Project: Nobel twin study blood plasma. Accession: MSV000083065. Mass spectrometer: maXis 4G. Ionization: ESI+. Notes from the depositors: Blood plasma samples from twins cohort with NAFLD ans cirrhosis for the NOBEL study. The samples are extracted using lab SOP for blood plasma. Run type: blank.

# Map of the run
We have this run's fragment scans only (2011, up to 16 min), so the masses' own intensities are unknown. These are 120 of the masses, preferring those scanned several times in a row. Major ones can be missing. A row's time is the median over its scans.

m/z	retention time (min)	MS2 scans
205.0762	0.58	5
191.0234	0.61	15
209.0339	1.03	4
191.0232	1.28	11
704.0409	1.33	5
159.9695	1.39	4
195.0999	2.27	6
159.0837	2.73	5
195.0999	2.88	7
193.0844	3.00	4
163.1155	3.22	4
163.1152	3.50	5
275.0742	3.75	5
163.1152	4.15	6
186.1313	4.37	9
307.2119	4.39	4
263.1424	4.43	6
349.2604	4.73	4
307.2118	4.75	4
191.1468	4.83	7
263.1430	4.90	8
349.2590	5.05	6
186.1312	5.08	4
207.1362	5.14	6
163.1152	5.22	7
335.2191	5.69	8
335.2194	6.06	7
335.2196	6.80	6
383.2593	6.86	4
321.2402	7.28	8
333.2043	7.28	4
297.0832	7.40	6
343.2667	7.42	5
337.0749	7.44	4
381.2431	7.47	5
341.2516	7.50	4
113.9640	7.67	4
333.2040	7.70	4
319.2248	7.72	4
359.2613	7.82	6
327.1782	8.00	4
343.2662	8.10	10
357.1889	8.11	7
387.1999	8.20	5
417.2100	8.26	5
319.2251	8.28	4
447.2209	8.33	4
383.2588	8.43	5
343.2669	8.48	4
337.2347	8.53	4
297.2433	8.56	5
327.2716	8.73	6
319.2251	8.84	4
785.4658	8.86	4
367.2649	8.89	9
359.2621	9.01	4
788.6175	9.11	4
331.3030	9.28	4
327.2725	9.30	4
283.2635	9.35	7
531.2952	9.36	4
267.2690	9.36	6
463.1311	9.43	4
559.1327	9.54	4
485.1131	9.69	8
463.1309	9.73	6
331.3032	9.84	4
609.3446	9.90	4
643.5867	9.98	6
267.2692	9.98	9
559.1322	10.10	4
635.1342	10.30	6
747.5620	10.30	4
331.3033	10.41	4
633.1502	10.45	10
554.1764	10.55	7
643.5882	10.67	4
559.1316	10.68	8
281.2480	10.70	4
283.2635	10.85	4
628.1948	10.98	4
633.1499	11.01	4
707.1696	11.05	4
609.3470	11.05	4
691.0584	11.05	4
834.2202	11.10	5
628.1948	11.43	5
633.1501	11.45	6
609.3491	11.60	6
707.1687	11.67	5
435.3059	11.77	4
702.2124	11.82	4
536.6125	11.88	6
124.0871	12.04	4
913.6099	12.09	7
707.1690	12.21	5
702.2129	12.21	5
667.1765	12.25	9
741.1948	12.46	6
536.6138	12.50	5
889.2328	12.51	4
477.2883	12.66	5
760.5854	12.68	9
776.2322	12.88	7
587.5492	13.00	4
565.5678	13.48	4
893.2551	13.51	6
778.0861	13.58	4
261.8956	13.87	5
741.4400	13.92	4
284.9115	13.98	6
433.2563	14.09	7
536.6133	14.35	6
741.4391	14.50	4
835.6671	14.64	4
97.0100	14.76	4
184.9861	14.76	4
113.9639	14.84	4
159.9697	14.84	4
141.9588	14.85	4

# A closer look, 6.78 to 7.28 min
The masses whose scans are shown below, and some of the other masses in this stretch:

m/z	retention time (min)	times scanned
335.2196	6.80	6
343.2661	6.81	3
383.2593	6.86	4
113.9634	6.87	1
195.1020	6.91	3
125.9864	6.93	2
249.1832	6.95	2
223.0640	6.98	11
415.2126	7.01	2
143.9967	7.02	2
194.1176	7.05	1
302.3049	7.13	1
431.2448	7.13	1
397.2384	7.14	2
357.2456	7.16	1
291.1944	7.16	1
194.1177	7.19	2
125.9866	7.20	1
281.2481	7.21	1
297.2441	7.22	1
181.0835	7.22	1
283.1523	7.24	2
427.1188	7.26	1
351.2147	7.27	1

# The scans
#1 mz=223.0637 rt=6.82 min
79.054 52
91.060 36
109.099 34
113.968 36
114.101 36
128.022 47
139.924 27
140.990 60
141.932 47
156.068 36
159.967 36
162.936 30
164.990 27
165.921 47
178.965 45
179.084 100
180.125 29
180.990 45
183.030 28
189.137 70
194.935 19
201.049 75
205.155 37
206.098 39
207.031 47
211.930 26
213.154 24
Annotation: Likely calcium adduct ion: CaC10H15O3+. This scan alone may not settle the call. Estimated probability 0.78.

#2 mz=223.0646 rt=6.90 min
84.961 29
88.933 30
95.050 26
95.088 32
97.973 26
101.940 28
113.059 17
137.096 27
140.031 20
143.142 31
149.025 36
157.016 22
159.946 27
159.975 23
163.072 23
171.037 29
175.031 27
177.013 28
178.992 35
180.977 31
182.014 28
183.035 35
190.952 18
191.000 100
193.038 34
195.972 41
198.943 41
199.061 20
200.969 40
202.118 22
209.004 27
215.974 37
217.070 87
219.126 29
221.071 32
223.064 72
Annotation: Likely calcium adduct ion: CaC10H15O3+. This scan alone may not settle the call. Estimated probability 0.59.

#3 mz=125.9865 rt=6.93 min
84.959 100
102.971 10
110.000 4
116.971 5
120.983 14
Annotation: Likely inorganic or metal-containing ion. Estimated probability 0.80.

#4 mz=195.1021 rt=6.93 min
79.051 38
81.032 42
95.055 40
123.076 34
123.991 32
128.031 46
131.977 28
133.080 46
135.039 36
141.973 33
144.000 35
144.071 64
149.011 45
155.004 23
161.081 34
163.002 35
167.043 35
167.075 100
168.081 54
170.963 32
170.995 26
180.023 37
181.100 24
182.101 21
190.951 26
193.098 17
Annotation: Ion formula probably C11H15O3+. This scan alone may not settle the call. Some main peaks are unassigned, so the spectrum may be mixed.

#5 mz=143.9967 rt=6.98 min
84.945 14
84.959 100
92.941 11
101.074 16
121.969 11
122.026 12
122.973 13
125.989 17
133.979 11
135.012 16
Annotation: Likely inorganic or metal-containing ion. Estimated probability 0.80.

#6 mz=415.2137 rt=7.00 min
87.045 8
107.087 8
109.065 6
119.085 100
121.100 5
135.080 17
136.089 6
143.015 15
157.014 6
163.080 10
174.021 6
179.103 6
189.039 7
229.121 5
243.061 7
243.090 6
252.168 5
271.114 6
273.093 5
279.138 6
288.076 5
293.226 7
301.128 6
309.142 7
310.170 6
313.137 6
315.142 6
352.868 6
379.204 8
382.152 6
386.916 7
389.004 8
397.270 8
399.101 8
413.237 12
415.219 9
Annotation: Ion formula probably C24H31O6+. This scan alone may not settle the call. Estimated probability 0.83.
Annotated peaks: m/z 87.045 C4H7O2+; m/z 109.065 C7H9O+; m/z 119.085 C9H11+; m/z 135.080 C9H11O+; m/z 189.039 C7H9O6+; m/z 229.121 C15H17O2+; m/z 279.138 C19H19O2+; m/z 293.226 C22H29+
Ranked candidates: Schizandrin, COc1cc2c(c(OC)c1OC)-c1c(cc(OC)c(OC)c1OC)CC(C)(O)C(C)C2 as [M+H-H2O]+, p=0.17; Dimethyldibenzylidene sorbitol, Cc1ccc(C2OC3COC(c4ccc(C)c(C)c4)OC3C(C(O)CO)O2)cc1C as [M+H]+, p=0.10; CCc1ccc(C2OC3COC(c4ccc(CC)cc4)OC3C(C(O)CO)O2)cc1 as [M+H]+, p=0.10; not listed, p=0.63

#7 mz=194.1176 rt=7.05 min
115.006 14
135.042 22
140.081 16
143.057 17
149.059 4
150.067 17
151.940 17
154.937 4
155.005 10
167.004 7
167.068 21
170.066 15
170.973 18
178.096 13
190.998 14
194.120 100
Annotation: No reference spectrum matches. No confident formula. Losses from the precursor: C2H7N to 149.059. Fragments with one fitting formula: 140.081 C6H10N3O+.

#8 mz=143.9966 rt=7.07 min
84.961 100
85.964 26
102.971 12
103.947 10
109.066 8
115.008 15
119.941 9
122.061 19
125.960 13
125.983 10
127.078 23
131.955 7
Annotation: Likely inorganic or metal-containing ion. Estimated probability 0.65.

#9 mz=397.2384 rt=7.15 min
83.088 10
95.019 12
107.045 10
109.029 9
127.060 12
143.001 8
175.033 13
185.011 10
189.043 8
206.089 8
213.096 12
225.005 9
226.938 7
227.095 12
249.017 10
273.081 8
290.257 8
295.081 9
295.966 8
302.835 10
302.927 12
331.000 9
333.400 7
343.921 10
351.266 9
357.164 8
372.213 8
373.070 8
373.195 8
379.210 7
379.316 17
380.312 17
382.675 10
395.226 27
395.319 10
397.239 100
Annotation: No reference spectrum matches. No confident formula. Fragments with one fitting formula: 109.029 C6H5O2+.

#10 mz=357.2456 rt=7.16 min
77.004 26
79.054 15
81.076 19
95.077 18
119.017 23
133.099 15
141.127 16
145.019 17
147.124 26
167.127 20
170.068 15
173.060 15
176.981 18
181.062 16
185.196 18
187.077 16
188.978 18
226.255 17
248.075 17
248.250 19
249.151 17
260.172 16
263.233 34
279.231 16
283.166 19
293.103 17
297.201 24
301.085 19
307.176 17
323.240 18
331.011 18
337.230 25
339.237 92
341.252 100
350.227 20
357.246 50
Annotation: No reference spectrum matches. No confident formula. Fragments with one fitting formula: 147.124 C5H15N4O+, 79.054 C6H7+.

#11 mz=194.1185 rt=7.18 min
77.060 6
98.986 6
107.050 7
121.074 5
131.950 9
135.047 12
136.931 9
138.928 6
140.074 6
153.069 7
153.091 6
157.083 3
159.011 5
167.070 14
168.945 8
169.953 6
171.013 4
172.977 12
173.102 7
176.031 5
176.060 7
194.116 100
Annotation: Ion formula probably C11H16NO2+. This scan alone may not settle the call.

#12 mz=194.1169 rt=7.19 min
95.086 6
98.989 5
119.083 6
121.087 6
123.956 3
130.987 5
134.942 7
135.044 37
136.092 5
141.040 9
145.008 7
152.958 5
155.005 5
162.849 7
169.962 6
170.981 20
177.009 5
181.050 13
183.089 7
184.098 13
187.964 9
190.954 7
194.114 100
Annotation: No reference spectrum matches. No confident formula. Losses from the precursor: C3H9N to 135.044. Fragments with one fitting formula: 95.086 C7H11+.

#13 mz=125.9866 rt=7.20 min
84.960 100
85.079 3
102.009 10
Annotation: Ion formula probably C3H6Cl2N+. This scan alone may not settle the call. Estimated probability 0.74.
Annotated peaks: m/z 84.960 CH3Cl2+

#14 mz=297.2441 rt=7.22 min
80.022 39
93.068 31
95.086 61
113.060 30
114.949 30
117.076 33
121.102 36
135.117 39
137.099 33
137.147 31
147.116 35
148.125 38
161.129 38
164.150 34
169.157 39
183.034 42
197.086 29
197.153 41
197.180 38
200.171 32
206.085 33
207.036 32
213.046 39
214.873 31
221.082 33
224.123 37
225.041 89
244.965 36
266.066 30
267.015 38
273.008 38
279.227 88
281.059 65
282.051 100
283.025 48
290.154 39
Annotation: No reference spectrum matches. No confident formula. Fragments with one fitting formula: 135.117 C10H15+, 121.102 C9H13+, 113.060 C6H9O2+, 95.086 C7H11+.

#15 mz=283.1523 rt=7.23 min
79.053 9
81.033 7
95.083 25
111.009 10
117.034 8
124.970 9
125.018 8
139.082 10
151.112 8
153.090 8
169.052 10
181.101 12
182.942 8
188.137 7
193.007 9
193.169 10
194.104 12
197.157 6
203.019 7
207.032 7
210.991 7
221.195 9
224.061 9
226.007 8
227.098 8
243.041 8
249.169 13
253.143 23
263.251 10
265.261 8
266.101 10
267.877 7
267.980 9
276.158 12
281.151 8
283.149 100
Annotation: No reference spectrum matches. No confident formula. Losses from the precursor: CH2O to 253.143.

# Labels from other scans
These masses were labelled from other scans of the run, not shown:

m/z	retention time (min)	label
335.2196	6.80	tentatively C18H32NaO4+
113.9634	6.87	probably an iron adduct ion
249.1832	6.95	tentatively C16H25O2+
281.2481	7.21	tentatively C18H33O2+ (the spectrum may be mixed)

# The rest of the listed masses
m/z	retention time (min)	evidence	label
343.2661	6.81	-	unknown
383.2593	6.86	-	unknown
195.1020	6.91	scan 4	tentatively C11H15O3+ (the spectrum may be mixed)
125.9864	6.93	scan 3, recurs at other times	probably an inorganic or metal-containing ion (perhaps background, or a peak's tail)
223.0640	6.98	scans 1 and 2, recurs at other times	probably a calcium adduct ion (perhaps background, or a peak's tail)
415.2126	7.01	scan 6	tentatively C24H31O6+
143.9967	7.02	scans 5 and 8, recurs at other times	probably an inorganic or metal-containing ion (perhaps background, or a peak's tail)
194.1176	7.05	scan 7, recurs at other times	unknown (perhaps background, or a peak's tail)
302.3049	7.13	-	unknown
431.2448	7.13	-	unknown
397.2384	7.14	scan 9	unknown
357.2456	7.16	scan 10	unknown
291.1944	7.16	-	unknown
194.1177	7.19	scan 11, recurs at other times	tentatively C11H16NO2+ (perhaps background, or a peak's tail)
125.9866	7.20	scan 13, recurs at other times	tentatively C3H6Cl2N+ (perhaps background, or a peak's tail)
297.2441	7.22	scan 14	unknown
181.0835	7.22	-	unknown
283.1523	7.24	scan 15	unknown
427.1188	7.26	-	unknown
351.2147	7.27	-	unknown